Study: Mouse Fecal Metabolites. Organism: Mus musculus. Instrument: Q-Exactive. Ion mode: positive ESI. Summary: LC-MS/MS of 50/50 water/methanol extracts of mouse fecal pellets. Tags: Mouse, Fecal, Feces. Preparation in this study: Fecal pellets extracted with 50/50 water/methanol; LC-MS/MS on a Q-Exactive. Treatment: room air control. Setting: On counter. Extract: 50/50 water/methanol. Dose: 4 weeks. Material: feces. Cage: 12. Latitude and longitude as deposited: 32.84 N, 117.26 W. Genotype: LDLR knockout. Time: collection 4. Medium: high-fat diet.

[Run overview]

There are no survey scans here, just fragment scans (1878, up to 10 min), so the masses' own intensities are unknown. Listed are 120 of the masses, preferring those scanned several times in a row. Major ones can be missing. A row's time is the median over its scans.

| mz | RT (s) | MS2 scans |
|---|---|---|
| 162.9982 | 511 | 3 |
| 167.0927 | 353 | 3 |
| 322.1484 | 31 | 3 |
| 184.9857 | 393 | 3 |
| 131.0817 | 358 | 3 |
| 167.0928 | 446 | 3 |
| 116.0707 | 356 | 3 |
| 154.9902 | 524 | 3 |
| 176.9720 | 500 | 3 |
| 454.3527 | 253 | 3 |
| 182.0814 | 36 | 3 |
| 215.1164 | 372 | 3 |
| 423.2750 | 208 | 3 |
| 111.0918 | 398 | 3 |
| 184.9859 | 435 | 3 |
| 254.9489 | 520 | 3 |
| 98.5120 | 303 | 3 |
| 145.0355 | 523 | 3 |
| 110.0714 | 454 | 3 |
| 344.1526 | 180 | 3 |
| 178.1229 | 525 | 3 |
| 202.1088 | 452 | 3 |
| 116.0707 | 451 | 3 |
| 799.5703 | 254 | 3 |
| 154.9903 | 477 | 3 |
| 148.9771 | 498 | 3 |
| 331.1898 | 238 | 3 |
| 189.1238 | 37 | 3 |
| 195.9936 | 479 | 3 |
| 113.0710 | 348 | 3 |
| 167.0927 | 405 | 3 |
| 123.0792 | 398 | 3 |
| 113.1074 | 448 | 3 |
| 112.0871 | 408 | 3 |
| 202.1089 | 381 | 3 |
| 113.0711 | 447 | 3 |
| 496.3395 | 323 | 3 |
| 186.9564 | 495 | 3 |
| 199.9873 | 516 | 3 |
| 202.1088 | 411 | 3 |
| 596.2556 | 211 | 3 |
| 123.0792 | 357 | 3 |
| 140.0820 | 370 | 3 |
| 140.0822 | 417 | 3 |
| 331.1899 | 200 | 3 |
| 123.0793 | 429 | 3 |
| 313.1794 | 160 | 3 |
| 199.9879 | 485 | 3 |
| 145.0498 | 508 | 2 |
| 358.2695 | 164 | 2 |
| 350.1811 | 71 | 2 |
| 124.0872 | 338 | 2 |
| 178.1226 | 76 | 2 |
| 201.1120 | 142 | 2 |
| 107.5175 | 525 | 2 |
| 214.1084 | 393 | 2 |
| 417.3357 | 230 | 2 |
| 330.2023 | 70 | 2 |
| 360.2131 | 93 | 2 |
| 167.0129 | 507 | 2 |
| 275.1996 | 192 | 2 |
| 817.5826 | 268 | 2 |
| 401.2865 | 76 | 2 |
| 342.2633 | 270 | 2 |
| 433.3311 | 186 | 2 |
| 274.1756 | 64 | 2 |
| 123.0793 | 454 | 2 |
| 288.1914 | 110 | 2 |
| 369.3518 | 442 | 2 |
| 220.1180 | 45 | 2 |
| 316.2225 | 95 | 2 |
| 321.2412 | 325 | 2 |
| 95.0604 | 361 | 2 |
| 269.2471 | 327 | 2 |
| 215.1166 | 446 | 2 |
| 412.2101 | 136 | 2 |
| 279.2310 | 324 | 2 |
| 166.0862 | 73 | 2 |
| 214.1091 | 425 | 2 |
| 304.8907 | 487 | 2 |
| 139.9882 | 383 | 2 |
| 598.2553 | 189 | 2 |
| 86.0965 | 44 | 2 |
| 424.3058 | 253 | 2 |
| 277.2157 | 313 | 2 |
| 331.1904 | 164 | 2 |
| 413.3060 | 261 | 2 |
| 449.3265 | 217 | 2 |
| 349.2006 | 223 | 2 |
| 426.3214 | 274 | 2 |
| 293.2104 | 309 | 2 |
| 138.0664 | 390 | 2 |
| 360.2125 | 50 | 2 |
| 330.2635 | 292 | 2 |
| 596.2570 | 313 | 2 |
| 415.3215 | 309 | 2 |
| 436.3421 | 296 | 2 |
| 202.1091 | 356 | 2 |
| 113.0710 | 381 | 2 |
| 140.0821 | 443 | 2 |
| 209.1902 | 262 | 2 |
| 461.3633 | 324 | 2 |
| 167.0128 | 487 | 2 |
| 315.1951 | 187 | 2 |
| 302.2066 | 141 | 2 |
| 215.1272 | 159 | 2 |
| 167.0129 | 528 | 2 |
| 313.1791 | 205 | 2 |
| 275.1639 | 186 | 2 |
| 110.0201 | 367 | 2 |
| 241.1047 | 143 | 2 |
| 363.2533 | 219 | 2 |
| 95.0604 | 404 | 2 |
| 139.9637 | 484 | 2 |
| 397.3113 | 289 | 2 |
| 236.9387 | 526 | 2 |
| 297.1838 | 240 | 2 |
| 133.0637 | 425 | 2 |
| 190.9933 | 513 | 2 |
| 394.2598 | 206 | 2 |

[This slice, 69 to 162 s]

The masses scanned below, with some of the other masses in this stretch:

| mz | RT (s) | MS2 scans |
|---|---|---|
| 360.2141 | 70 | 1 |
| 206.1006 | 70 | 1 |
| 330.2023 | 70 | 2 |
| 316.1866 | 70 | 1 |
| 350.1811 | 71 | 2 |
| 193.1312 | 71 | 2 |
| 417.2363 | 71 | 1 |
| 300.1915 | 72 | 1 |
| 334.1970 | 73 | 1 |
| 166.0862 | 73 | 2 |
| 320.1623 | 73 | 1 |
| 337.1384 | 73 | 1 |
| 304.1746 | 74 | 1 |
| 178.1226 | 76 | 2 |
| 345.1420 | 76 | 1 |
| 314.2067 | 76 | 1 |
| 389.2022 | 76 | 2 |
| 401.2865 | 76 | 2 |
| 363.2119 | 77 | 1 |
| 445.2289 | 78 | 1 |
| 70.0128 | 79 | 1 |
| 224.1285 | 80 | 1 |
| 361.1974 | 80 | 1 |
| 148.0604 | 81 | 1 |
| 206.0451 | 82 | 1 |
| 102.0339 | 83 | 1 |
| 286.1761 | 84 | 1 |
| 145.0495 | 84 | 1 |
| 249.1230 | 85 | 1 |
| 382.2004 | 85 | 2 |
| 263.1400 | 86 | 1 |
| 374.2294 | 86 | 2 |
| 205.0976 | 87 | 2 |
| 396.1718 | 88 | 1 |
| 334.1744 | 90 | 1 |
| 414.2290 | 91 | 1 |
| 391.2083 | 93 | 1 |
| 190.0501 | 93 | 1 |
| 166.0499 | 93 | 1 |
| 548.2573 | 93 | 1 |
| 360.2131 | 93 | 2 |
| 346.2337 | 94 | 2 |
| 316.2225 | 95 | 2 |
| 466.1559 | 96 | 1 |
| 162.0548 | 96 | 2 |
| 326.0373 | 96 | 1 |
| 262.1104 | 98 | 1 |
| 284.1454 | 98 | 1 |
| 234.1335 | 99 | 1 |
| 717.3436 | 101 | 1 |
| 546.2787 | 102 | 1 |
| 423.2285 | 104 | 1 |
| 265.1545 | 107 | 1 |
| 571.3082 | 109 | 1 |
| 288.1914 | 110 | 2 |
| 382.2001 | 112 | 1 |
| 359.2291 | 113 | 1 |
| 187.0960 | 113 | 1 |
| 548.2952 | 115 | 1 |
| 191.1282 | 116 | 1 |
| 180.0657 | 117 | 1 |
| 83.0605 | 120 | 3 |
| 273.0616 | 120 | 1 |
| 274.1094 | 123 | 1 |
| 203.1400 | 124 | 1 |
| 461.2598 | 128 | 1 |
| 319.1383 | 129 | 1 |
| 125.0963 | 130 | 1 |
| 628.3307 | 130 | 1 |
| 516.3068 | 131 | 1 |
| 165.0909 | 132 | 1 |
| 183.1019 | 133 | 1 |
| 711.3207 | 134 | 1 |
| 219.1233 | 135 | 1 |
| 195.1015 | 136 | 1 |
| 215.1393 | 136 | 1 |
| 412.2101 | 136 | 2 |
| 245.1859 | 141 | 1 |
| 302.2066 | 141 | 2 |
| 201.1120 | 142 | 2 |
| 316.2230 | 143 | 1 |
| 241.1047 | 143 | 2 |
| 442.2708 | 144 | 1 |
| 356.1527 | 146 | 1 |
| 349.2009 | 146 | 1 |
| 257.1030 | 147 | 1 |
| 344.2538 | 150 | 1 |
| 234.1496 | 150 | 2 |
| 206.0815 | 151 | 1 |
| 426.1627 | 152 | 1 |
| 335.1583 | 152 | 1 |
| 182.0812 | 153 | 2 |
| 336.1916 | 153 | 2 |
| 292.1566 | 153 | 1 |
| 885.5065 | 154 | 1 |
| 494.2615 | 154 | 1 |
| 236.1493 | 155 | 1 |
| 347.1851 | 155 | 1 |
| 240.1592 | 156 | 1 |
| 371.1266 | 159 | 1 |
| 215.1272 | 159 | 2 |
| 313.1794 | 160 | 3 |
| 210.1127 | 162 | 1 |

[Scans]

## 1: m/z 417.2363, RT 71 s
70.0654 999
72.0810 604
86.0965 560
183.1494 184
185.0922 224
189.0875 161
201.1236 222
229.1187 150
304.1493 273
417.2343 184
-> Tentative composition C18H33N4O7+. A better scan would help confirm this.
Annotated peaks:
- 417.2343: precursor
- 304.1493: C12H22N3O6+
- 229.1187: C10H17N2O4+
- 201.1236: C9H17N2O3+
- 189.0875: C7H13N2O4+
- 185.0922: C8H13N2O3+
- 183.1494: C10H19N2O+
- 86.0965: C5H12N+
- 72.0810: C4H10N+
- 70.0654: C4H8N+

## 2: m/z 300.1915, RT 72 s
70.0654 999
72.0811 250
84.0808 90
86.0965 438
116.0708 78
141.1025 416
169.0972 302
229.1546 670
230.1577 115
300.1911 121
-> Tentatively Ala-Pro-Ile, CCC(C)C(NC(=O)C1CCCN1C(=O)C(C)N)C(=O)O or a related isomer (C14H25N3O4, [M+H]+). Likely class: Carboxylic acids and derivatives.
Ranked candidates for C14H25N3O4 [M+H]+:
- Ala-Pro-Ile, CCC(C)C(NC(=O)C1CCCN1C(=O)C(C)N)C(=O)O 11%
- Ala-Pro-Leu, CC(C)CC(NC(=O)C1CCCN1C(=O)C(C)N)C(=O)O 5%
- something else 84%
Annotated peaks:
- 300.1911: precursor
- 229.1546: C11H21N2O3+
- 169.0972: C8H13N2O2+
- 141.1025: C7H13N2O+
- 116.0708: C5H10NO2+
- 86.0965: C5H12N+
- 84.0808: C5H10N+
- 72.0811: C4H10N+
- 70.0654: C4H8N+

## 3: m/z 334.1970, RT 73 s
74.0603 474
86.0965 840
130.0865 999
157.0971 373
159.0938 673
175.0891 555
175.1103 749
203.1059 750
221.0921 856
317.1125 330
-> Tentatively Thr-Thr-Leu, CC(C)CC(NC(=O)C(NC(=O)C(N)C(C)O)C(C)O)C(=O)O or a related isomer (C14H27N3O6, [M+H]+).
Ranked candidates for C14H27N3O6 [M+H]+:
- Thr-Thr-Leu, CC(C)CC(NC(=O)C(NC(=O)C(N)C(C)O)C(C)O)C(=O)O 19%
- Thr-Thr-Ile, CCC(C)C(NC(=O)C(NC(=O)C(N)C(C)O)C(C)O)C(=O)O 7%
- something else 74%
Annotated peaks:
- 221.0921: C11H13N2O3+
- 203.1059: C13H15O2+
- 175.1103: C10H13N3+•
- 157.0971: C7H13N2O2+
- 130.0865: C6H12NO2+
- 86.0965: C5H12N+
- 74.0603: C3H8NO+

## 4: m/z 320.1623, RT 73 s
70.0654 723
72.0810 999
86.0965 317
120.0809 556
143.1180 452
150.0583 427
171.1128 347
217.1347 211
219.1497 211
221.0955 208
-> Tentative composition C16H22N3O4+. This spectrum alone may not be enough to confirm it.
Ranked candidates for C16H21N3O4 [M+H]+:
- Pro-Gly-Phe, O=C(CNC(=O)C1CCCN1)NC(Cc1ccccc1)C(=O)O 28%
- something else 72%
Annotated peaks:
- 221.0955: C14H11N3+•
- 219.1497: C13H19N2O+
- 217.1347: C13H17N2O+
- 171.1128: C8H15N2O2+
- 143.1180: C7H15N2O+
- 120.0809: C8H10N+
- 86.0965: C5H12N+
- 72.0810: C4H10N+
- 70.0654: C4H8N+

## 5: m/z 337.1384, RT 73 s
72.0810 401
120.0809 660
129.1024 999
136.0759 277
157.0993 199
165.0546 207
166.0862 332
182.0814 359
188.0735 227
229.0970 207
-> Ion C16H21N2O6+, likely [M+H]+ of C16H20N2O6; structure open. A better scan would help confirm this.
Ranked candidates for C16H20N2O6 [M+H]+:
- NC(Cc1cn(C2OCC(O)C(O)C2O)c2ccccc12)C(=O)O 7%
- NC(Cc1c(C2OCC(O)C(O)C2O)[nH]c2ccccc12)C(=O)O 6%
- NC(Cc1cn(C2OC(CO)C(O)C2O)c2ccccc12)C(=O)O (in silico) 4%
- O=C(O)C1Cc2c([nH]c3ccccc23)C(C(O)C(O)C(O)CO)N1 4%
- something else 79%
Annotated peaks:
- 229.0970: C13H13N2O2+
- 182.0814: C9H12NO3+
- 166.0862: C9H12NO2+
- 165.0546: C9H9O3+
- 136.0759: C8H10NO+
- 129.1024: C6H13N2O+
- 120.0809: C8H10N+
- 72.0810: C4H10N+

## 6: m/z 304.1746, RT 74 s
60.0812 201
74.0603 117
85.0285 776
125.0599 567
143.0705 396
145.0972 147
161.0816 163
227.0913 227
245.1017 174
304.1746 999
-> [M+H]+ of CAR 7:1;O2, C14H25NO6 (rule-based lipid annotation).
Annotated peaks:
- 304.1746: precursor
- 245.1017: C11H17O6+
- 227.0913: C11H15O5+
- 161.0816: C7H13O4+
- 143.0705: C7H11O3+
- 125.0599: C7H9O2+
- 85.0285: C4H5O2+
- 74.0603: C3H8NO+
- 60.0812: C3H10N+

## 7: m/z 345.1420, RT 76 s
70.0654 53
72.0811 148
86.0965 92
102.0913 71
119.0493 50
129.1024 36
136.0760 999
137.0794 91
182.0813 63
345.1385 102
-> Level 3: C18H20N2O5 | [M+H]+ | Tyr-Tyr or isomer | NC(Cc1ccc(O)cc1)C(=O)NC(Cc1ccc(O)cc1)C(=O)O. (Carboxylic acids and derivatives).
Annotated peaks:
- 182.0813: C9H12NO3+
- 136.0760: C8H10NO+
- 129.1024: C6H13N2O+
- 119.0493: C8H7O+
- 102.0913: C5H12NO+
- 86.0965: C5H12N+

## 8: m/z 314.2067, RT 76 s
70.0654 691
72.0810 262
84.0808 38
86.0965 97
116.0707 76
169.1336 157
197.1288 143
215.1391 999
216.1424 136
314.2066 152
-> Tentatively Val-Pro-Val, CC(C)C(N)C(=O)N1CCCC1C(=O)NC(C(=O)O)C(C)C or a related isomer (C15H27N3O4, [M+H]+).
Annotated peaks:
- 314.2066: precursor
- 215.1391: C10H19N2O3+
- 197.1288: C10H17N2O2+
- 169.1336: C9H17N2O+
- 116.0707: C5H10NO2+
- 86.0965: C5H12N+
- 72.0810: C4H10N+
- 70.0654: C4H8N+

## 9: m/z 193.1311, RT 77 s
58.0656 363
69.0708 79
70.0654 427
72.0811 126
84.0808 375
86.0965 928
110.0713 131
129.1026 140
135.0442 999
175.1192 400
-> Tentative composition C9H18N2NaO+. This ion alone may not settle the call.
Annotated peaks:
- 129.1026: C6H13N2O+
- 86.0965: C5H12N+
- 84.0808: C5H10N+
- 72.0811: C4H10N+
- 70.0654: C4H8N+
- 69.0708: C5H9+
- 58.0656: C3H8N+

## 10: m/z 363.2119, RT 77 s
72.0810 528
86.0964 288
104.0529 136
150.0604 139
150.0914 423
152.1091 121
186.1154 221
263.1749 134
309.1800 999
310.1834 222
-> Ion C16H31N2O7+, likely [M+H]+ of C16H30N2O7; structure open.
Annotated peaks:
- 309.1800: C16H25N2O4+
- 263.1749: C15H23N2O2+
- 186.1154: C12H14N2+•
- 150.0914: C9H12NO+
- 86.0964: C5H12N+
- 72.0810: C4H10N+

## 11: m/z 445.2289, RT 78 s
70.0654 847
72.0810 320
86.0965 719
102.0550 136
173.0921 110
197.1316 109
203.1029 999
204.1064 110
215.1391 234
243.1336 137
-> Ion C19H33N4O8+, likely [M+H]+ of C19H32N4O8; structure open.
Annotated peaks:
- 243.1336: C11H19N2O4+
- 215.1391: C10H19N2O3+
- 203.1029: C8H15N2O4+
- 197.1316: C15H17+
- 173.0921: C7H13N2O3+
- 102.0550: C4H8NO2+
- 86.0965: C5H12N+
- 72.0810: C4H10N+
- 70.0654: C4H8N+

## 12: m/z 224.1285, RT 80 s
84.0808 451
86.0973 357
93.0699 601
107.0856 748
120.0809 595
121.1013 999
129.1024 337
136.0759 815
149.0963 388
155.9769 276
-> The ion is C12H18NO3+. Likely class: Carboxylic acids and derivatives.
Annotated peaks:
- 149.0963: C10H13O+
- 136.0759: C8H10NO+
- 120.0809: C8H10N+
- 107.0856: C8H11+
- 93.0699: C7H9+
- 86.0973: C5H12N+
- 84.0808: C5H10N+

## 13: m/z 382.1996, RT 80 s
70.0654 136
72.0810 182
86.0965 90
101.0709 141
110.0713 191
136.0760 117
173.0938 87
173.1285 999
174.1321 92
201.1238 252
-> Tentatively Thr-Val-Tyr, CC(C)C(NC(=O)C(N)C(C)O)C(=O)NC(Cc1ccc(O)cc1)C(=O)O or a related isomer (C18H27N3O6, [M+H]+).
Ranked candidates for C18H27N3O6 [M+H]+:
- Thr-Val-Tyr, CC(C)C(NC(=O)C(N)C(C)O)C(=O)NC(Cc1ccc(O)cc1)C(=O)O 20%
- Val-Thr-Tyr, CC(C)C(N)C(=O)NC(C(=O)NC(Cc1ccc(O)cc1)C(=O)O)C(C)O 5%
- Ser-Ile-Tyr, CCC(C)C(NC(=O)C(N)CO)C(=O)NC(Cc1ccc(O)cc1)C(=O)O 5%
- something else 70%
Annotated peaks:
- 201.1238: C9H17N2O3+
- 173.1285: C8H17N2O2+
- 136.0760: C8H10NO+
- 110.0713: C5H8N3+
- 101.0709: C4H9N2O+
- 86.0965: C5H12N+
- 72.0810: C4H10N+
- 70.0654: C4H8N+

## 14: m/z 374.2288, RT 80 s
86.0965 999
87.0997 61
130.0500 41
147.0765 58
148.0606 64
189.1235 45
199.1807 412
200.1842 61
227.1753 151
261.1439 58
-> Tentatively Ile-Ile-Glu, CCC(C)C(N)C(=O)NC(C(=O)NC(CCC(=O)O)C(=O)O)C(C)CC or a related isomer (C17H31N3O6, [M+H]+).
Ranked candidates for C17H31N3O6 [M+H]+:
- Ile-Ile-Glu, CCC(C)C(N)C(=O)NC(C(=O)NC(CCC(=O)O)C(=O)O)C(C)CC 16%
- Leu-Leu-Glu, CC(C)CC(N)C(=O)NC(CC(C)C)C(=O)NC(CCC(=O)O)C(=O)O 10%
- Ile-Leu-Glu, CCC(C)C(N)C(=O)NC(CC(C)C)C(=O)NC(CCC(=O)O)C(=O)O 7%
- Leu-Ile-Glu, CCC(C)C(NC(=O)C(N)CC(C)C)C(=O)NC(CCC(=O)O)C(=O)O 5%
- something else 62%
Annotated peaks:
- 261.1439: C11H21N2O5+
- 227.1753: C12H23N2O2+
- 199.1807: C11H23N2O+
- 189.1235: C8H17N2O3+
- 148.0606: C5H10NO4+
- 147.0765: C5H11N2O3+
- 130.0500: C5H8NO3+
- 86.0965: C5H12N+

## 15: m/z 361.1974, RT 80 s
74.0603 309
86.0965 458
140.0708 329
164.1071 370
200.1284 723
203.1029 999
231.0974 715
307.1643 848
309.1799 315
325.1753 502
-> Ion C16H29N2O7+, likely [M+H]+ of C16H28N2O7; structure open.
Annotated peaks:
- 325.1753: C16H25N2O5+
- 307.1643: C16H23N2O4+
- 231.0974: C9H15N2O5+
- 203.1029: C8H15N2O4+
- 200.1284: C10H18NO3+
- 164.1071: C10H14NO+
- 140.0708: C7H10NO2+
- 86.0965: C5H12N+
- 74.0603: C3H8NO+

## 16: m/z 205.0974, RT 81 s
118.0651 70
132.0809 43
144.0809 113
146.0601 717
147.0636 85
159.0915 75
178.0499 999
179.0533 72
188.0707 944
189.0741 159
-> [M+H]+ of C11H12N2O2, probably Tryptophan, NC(Cc1c[nH]c2ccccc12)C(=O)O. Likely class: Indoles and derivatives.
Ranked candidates for C11H12N2O2 [M+H]+:
- Tryptophan, NC(Cc1c[nH]c2ccccc12)C(=O)O 88%
- something else 12%
Annotated peaks:
- 188.0707: C11H10NO2+
- 159.0915: C10H11N2+ tryptophan immonium
- 146.0601: C9H8NO+
- 144.0809: C10H10N+
- 132.0809: C9H10N+ from *Cc1c[nH]c2ccccc12
- 118.0651: C8H8N+ from *c1c[nH]c2ccccc12

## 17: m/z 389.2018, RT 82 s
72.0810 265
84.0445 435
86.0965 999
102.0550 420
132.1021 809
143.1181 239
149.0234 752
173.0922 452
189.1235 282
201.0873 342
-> Ion C16H29N4O7+, likely [M+H]+ of C16H28N4O7; structure open.
Annotated peaks:
- 201.0873: C8H13N2O4+
- 189.1235: C8H17N2O3+
- 173.0922: C7H13N2O3+
- 149.0234: C8H5O3+
- 143.1181: C7H15N2O+
- 132.1021: C6H14NO2+
- 102.0550: C4H8NO2+
- 86.0965: C5H12N+
- 84.0445: C4H6NO+
- 72.0810: C4H10N+

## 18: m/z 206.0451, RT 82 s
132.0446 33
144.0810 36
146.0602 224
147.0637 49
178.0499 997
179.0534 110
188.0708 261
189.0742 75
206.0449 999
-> [M+H]+ of C10H7NO4, probably xanthurenic acid, O=C(O)c1cc(O)c2cccc(O)c2n1. Likely class: Quinolines and derivatives.
Ranked candidates for C10H7NO4 [M+H]+:
- xanthurenic acid, O=C(O)c1cc(O)c2cccc(O)c2n1 75%
- something else 25%
Annotated peaks:
- 206.0449: precursor
- 178.0499: C9H8NO3+

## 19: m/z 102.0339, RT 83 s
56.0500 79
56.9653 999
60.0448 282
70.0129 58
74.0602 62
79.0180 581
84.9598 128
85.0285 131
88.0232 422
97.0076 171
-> No formula scored well. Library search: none.

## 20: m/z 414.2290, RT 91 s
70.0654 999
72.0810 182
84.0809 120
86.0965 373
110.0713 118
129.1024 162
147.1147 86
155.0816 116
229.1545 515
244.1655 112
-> Small ions: 86.0965 C5H12N+, 84.0809 C5H10N+, 72.0810 C4H10N+, 70.0654 C4H8N+. Commonly read as 86.0965 (leucine or isoleucine immonium), 70.0654 (proline immonium), though other structures fit. No formula scored well. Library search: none.

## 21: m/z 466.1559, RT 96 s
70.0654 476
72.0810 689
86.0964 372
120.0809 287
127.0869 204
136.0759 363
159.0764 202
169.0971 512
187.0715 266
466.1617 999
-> Small ions: 120.0809 C8H10N+, 86.0964 C5H12N+, 72.0810 C4H10N+, 70.0654 C4H8N+. Commonly read as 120.0809 (phenylalanine immonium), 86.0964 (leucine or isoleucine immonium), 70.0654 (proline immonium), though other structures fit. No formula scored well. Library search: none.

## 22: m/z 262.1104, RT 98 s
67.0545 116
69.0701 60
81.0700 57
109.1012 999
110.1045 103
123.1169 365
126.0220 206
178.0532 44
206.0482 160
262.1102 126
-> The ion is C11H20NO4S+.
Annotated peaks:
- 262.1102: precursor
- 206.0482: C7H12NO4S+
- 178.0532: C6H12NO3S+
- 126.0220: C2H8NO3S+
- 123.1169: C9H15+
- 109.1012: C8H13+
- 81.0700: C6H9+
- 69.0701: C5H9+
- 67.0545: C5H7+

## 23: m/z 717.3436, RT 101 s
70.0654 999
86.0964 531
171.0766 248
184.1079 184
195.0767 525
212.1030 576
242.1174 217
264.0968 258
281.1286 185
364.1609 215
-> Small ions: 86.0964 C5H12N+, 70.0654 C4H8N+. Commonly read as 86.0964 (leucine or isoleucine immonium), 70.0654 (proline immonium), though other structures fit. No formula scored well. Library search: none.

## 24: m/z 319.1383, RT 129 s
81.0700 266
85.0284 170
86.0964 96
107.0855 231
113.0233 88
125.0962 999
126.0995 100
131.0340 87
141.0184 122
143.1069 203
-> The ion is C14H23O8+.
Annotated peaks:
- 143.1069: C8H15O2+
- 141.0184: C6H5O4+
- 131.0340: C5H7O4+
- 125.0962: C8H13O+
- 113.0233: C5H5O3+
- 107.0855: C8H11+
- 85.0284: C4H5O2+
- 81.0700: C6H9+

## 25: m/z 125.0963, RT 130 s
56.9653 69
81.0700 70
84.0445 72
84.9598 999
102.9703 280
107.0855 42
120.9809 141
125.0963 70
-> Ion C8H13O+, likely [M+H]+ of C8H12O; structure open. Some main peaks are unassigned, so the spectrum may be mixed.

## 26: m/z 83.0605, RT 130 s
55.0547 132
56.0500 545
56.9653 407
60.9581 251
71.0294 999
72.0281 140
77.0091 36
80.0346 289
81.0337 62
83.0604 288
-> The ion is C4H7N2+. A better scan would help confirm this. Some main peaks are unassigned, so the spectrum may be mixed.

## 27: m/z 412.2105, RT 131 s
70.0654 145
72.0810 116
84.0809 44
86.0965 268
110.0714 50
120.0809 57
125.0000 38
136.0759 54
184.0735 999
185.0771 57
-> Small ions: 120.0809 C8H10N+, 86.0965 C5H12N+, 72.0810 C4H10N+, 70.0654 C4H8N+. No formula scored well. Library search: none.

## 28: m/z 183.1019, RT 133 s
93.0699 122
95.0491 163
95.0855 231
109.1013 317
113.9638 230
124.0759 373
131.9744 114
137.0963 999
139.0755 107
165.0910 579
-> Ion C10H15O3+, likely [M+H]+ of C10H14O3; structure open.
Annotated peaks:
- 165.0910: C10H13O2+
- 139.0755: C8H11O2+
- 137.0963: C9H13O+
- 109.1013: C8H13+
- 95.0855: C7H11+
- 95.0491: C6H7O+
- 93.0699: C7H9+

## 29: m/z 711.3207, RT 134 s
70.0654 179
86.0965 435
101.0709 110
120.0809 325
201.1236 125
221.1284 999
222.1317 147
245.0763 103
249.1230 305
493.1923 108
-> Ion C31H47N6O13+, likely [M+H]+ of C31H46N6O13; structure open. Likely class: Carboxylic acids and derivatives.
Annotated peaks:
- 249.1230: C13H17N2O3+
- 245.0763: C9H13N2O6+
- 221.1284: C12H17N2O2+
- 201.1236: C9H17N2O3+
- 120.0809: C8H10N+
- 101.0709: C4H9N2O+
- 86.0965: C5H12N+
- 70.0654: C4H8N+

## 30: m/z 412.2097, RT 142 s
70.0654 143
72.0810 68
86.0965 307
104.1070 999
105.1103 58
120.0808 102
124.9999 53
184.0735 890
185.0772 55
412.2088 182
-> Ion C17H35NO8P+, likely [M+H]+ of C17H34NO8P; structure open.
Annotated peaks:
- 412.2088: precursor
- 184.0735: C5H15NO4P+
- 124.9999: C2H6O4P+
- 120.0808: C8H10N+
- 104.1070: C5H14NO+
- 86.0965: C5H12N+
- 72.0810: C4H10N+
- 70.0654: C4H8N+

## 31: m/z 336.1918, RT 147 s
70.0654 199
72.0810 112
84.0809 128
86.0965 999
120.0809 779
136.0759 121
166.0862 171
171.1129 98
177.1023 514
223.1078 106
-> Tentatively Leu-Gly-Phe, CC(C)CC(N)C(=O)NCC(=O)NC(Cc1ccccc1)C(=O)O or a related isomer (C17H25N3O4, [M+H]+).
Ranked candidates for C17H25N3O4 [M+H]+:
- Leu-Gly-Phe, CC(C)CC(N)C(=O)NCC(=O)NC(Cc1ccccc1)C(=O)O 15%
- Ile-Gly-Phe, CCC(C)C(N)C(=O)NCC(=O)NC(Cc1ccccc1)C(=O)O 6%
- Gly-Leu-Phe, CC(C)CC(NC(=O)CN)C(=O)NC(Cc1ccccc1)C(=O)O 5%
- something else 74%
Annotated peaks:
- 223.1078: C11H15N2O3+
- 177.1023: C10H13N2O+
- 171.1129: C8H15N2O2+
- 166.0862: C9H12NO2+
- 136.0759: C8H10NO+
- 120.0809: C8H10N+
- 86.0965: C5H12N+
- 84.0809: C5H10N+
- 72.0810: C4H10N+
- 70.0654: C4H8N+

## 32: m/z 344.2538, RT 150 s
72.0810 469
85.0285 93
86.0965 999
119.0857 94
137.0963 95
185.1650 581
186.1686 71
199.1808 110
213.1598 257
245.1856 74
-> Ion C17H34N3O4+, likely [M+H]+ of C17H33N3O4; structure open. Likely class: Polypeptides.
Ranked candidates for C17H33N3O4 [M+H]+:
- Val-Ile-Ile, CCC(C)C(NC(=O)C(NC(=O)C(N)C(C)C)C(C)CC)C(=O)O 6%
- Val-Ile-Leu, CCC(C)C(NC(=O)C(N)C(C)C)C(=O)NC(CC(C)C)C(=O)O 4%
- Val-Leu-Ile, CCC(C)C(NC(=O)C(CC(C)C)NC(=O)C(N)C(C)C)C(=O)O 3%
- something else 87%
Annotated peaks:
- 245.1856: C12H25N2O3+
- 213.1598: C11H21N2O2+
- 199.1808: C11H23N2O+
- 185.1650: C10H21N2O+
- 137.0963: C9H13O+
- 119.0857: C9H11+
- 86.0965: C5H12N+
- 85.0285: C4H5O2+
- 72.0810: C4H10N+

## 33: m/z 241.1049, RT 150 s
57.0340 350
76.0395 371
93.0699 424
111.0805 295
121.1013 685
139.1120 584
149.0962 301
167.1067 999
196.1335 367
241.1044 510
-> Small ions: 76.0395 C2H6NO2+, 57.0340 C3H5O+. No formula scored well. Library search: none.

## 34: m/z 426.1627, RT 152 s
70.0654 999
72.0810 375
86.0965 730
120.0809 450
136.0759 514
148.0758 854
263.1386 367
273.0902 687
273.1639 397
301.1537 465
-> Small ions: 120.0809 C8H10N+, 86.0965 C5H12N+, 72.0810 C4H10N+, 70.0654 C4H8N+. Commonly read as 120.0809 (phenylalanine immonium), 70.0654 (proline immonium), though other structures fit. No formula scored well. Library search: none.

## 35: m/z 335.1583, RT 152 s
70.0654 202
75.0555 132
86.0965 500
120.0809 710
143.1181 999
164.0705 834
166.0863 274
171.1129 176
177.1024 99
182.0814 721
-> Small ions: 120.0809 C8H10N+, 86.0965 C5H12N+, 75.0555 C2H7N2O+, 70.0654 C4H8N+. Commonly read as 120.0809 (phenylalanine immonium), 86.0965 (leucine or isoleucine immonium), 70.0654 (proline immonium), though other structures fit. No formula scored well. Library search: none.

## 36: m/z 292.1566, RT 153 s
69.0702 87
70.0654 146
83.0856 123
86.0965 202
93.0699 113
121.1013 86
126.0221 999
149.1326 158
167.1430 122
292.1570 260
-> A weak lead: FA 11:1 amide of taurine, C13H25NO4S, [M+H]+.
Annotated peaks:
- 292.1570: precursor
- 167.1430: C11H19O+
- 149.1326: C11H17+
- 126.0221: C2H8NO3S+
- 93.0699: C7H9+
- 86.0965: C5H12N+
- 83.0856: C6H11+
- 70.0654: C4H8N+
- 69.0702: C5H9+

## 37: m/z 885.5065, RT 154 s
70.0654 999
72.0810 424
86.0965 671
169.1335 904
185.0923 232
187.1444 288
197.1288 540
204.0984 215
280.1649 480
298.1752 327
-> Small ions: 86.0965 C5H12N+, 72.0810 C4H10N+, 70.0654 C4H8N+. Commonly read as 86.0965 (leucine or isoleucine immonium), 70.0654 (proline immonium), though other structures fit. No formula scored well. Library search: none.

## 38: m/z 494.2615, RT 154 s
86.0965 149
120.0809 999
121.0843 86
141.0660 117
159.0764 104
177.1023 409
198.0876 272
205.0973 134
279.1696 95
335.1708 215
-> Tentative composition C23H36N5O7+.
Annotated peaks:
- 335.1708: C16H23N4O4+
- 279.1696: C15H23N2O3+
- 205.0973: C11H13N2O2+
- 198.0876: C8H12N3O3+
- 177.1023: C10H13N2O+
- 159.0764: C6H11N2O3+
- 141.0660: C6H9N2O2+
- 120.0809: C8H10N+
- 86.0965: C5H12N+

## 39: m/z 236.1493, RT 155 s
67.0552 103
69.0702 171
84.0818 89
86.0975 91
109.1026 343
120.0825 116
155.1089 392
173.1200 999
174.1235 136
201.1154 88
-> The ion is C10H22NO5+. A better scan would help confirm this. Some main peaks are unassigned, so the spectrum may be mixed.

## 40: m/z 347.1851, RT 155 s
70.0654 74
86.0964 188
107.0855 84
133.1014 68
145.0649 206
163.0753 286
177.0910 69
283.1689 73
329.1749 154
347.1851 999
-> Precursor loses H2O to 329.1749, CH2O2 + H2O to 283.1689. Small ions: 133.1014 C10H13+, 107.0855 C8H11+, 86.0964 C5H12N+, 70.0654 C4H8N+. Commonly read as 86.0964 (leucine or isoleucine immonium), 70.0654 (proline immonium), though other structures fit. Ranked ion formulas (unconfirmed): C21H23N4O+, score 0.08. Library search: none.

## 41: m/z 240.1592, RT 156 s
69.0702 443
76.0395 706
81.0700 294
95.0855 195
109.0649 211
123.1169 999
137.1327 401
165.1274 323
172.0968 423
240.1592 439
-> Ion C13H22NO3+, likely [M+H]+ of C13H21NO3; structure open. Likely class: Carboxylic acids and derivatives.
Ranked candidates for C13H21NO3 [M+H]+:
- CC(C)=CCCC(C)=CCC(=O)NCC(=O)O (in silico) 10%
- C=C(C)C(CC=C(C)C)CC(=O)NCC(=O)O (in silico) 4%
- something else 86%
Annotated peaks:
- 240.1592: precursor
- 172.0968: C8H14NO3+
- 165.1274: C11H17O+
- 137.1327: C10H17+
- 123.1169: C9H15+
- 109.0649: C7H9O+
- 95.0855: C7H11+
- 81.0700: C6H9+
- 76.0395: C2H6NO2+
- 69.0702: C5H9+

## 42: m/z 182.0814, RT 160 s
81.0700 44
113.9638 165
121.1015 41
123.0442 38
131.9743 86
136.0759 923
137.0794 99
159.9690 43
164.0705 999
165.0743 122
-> The ion is C9H12NO3+.
Annotated peaks:
- 164.0705: C9H10NO2+
- 136.0759: C8H10NO+
- 81.0700: C6H9+

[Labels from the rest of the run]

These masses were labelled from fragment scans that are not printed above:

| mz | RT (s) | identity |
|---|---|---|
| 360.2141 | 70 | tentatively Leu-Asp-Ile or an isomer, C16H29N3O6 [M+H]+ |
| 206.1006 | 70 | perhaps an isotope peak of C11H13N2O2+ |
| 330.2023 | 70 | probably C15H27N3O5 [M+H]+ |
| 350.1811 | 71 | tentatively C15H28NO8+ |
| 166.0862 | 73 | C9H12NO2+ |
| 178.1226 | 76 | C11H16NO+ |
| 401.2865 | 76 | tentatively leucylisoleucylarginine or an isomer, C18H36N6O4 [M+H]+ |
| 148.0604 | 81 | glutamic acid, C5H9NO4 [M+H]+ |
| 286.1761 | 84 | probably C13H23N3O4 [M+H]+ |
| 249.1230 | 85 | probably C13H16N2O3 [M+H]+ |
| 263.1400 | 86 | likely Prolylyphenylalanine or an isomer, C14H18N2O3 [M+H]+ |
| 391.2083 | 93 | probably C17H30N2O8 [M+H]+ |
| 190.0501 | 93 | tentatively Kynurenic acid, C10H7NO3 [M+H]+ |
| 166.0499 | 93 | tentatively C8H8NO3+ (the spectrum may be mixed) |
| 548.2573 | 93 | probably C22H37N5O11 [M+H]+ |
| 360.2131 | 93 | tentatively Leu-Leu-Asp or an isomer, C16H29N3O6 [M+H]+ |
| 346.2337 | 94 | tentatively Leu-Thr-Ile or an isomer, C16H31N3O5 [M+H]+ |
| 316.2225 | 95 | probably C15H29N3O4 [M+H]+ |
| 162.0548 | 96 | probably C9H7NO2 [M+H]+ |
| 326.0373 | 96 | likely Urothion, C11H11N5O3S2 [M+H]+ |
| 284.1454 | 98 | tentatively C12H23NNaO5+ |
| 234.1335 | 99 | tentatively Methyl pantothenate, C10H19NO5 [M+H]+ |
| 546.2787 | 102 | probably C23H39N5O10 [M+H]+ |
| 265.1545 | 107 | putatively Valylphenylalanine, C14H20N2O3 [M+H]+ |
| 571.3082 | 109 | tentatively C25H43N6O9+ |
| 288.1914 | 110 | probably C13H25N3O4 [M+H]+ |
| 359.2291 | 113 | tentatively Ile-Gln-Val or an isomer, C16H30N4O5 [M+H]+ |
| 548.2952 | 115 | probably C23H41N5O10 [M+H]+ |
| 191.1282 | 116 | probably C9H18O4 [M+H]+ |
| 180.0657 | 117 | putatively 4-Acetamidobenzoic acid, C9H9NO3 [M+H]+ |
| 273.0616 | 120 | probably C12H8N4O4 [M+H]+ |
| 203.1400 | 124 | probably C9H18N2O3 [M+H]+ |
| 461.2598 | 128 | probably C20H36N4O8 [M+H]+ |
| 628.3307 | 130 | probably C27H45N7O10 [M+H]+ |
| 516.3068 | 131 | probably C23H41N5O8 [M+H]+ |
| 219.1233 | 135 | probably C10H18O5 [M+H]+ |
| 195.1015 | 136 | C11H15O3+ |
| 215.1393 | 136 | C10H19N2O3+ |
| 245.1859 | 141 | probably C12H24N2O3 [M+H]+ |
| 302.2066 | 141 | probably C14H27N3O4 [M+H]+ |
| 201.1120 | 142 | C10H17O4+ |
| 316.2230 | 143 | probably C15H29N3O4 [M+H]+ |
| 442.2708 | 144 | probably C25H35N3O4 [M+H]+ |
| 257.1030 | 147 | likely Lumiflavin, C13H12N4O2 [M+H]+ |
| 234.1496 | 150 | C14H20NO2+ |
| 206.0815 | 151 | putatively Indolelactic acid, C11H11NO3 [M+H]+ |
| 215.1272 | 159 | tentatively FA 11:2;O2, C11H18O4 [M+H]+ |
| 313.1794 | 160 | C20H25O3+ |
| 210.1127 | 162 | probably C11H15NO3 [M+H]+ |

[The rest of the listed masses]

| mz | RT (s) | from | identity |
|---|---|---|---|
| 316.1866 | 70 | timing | probably [M+H-H2O]+ of the molecule that gives 334.1970 (tentatively Thr-Thr-Leu or an isomer) |
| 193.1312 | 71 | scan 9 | tentatively C9H18N2NaO+ |
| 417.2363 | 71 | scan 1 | tentatively C18H33N4O7+ |
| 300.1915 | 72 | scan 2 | tentatively Ala-Pro-Ile or an isomer, C14H25N3O4 [M+H]+ |
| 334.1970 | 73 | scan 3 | tentatively Thr-Thr-Leu or an isomer, C14H27N3O6 [M+H]+ |
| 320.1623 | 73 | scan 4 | tentatively C16H22N3O4+ |
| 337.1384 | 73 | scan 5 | probably C16H20N2O6 [M+H]+ |
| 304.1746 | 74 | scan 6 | CAR 7:1;O2, C14H25NO6 [M+H]+ |
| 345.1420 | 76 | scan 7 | tentatively Tyr-Tyr or an isomer, C18H20N2O5 [M+H]+ |
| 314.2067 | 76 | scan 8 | tentatively Val-Pro-Val or an isomer, C15H27N3O4 [M+H]+ |
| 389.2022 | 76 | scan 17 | probably C16H28N4O7 [M+H]+ |
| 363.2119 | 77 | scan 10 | probably C16H30N2O7 [M+H]+ |
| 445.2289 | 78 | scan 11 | probably C19H32N4O8 [M+H]+ |
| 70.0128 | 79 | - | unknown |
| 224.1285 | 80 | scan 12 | C12H18NO3+ |
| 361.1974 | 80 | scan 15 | probably C16H28N2O7 [M+H]+ |
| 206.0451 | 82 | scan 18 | likely xanthurenic acid, C10H7NO4 [M+H]+ |
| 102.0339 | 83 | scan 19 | unknown |
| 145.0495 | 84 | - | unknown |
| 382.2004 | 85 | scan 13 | tentatively Thr-Val-Tyr or an isomer, C18H27N3O6 [M+H]+ |
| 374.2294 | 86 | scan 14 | tentatively Ile-Ile-Glu or an isomer, C17H31N3O6 [M+H]+ |
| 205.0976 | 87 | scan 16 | likely Tryptophan, C11H12N2O2 [M+H]+ |
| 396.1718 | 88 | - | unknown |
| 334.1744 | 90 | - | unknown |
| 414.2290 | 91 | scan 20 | unknown |
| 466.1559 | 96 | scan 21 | unknown |
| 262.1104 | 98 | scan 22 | C11H20NO4S+ |
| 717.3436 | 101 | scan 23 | unknown |
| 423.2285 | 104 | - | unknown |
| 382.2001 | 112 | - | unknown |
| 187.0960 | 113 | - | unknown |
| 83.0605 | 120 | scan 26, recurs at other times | probably C4H7N2+ (the spectrum may be mixed) (perhaps background, or a peak's tail) |
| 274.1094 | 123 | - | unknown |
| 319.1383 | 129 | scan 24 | C14H23O8+ |
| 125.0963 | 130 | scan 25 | probably C8H12O [M+H]+ (the spectrum may be mixed) |
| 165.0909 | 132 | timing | probably [M+H-H2O]+ of the molecule that gives 183.1019 (C10H14O3) |
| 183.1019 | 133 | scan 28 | probably C10H14O3 [M+H]+ |
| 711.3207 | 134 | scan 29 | probably C31H46N6O13 [M+H]+ |
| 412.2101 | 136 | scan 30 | probably C17H34NO8P [M+H]+ |
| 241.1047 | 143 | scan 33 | unknown |
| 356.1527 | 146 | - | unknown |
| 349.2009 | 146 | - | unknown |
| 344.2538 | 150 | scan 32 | probably C17H33N3O4 [M+H]+ |
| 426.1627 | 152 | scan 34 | unknown |
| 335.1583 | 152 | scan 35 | unknown |
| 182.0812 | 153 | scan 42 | C9H12NO3+ |
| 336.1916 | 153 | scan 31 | tentatively Leu-Gly-Phe or an isomer, C17H25N3O4 [M+H]+ |
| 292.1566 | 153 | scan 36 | tentatively FA 11:1 amide of taurine, C13H25NO4S [M+H]+ |
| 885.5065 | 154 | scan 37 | unknown |
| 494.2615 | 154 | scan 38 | tentatively C23H36N5O7+ |
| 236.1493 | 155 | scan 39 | probably C10H22NO5+ (the spectrum may be mixed) |
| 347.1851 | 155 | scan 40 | unknown |
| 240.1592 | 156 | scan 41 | probably C13H21NO3 [M+H]+ |
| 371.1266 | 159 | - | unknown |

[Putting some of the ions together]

- At 73 s, 2 masses probably come from one molecule, tentatively Thr-Thr-Leu or an isomer (C14H27N3O6): 334.1970 [M+H]+ and 316.1866 [M+H-H2O]+.
- At 133 s, 2 masses probably come from one molecule, C10H14O3: 183.1019 [M+H]+ and 165.0909 [M+H-H2O]+.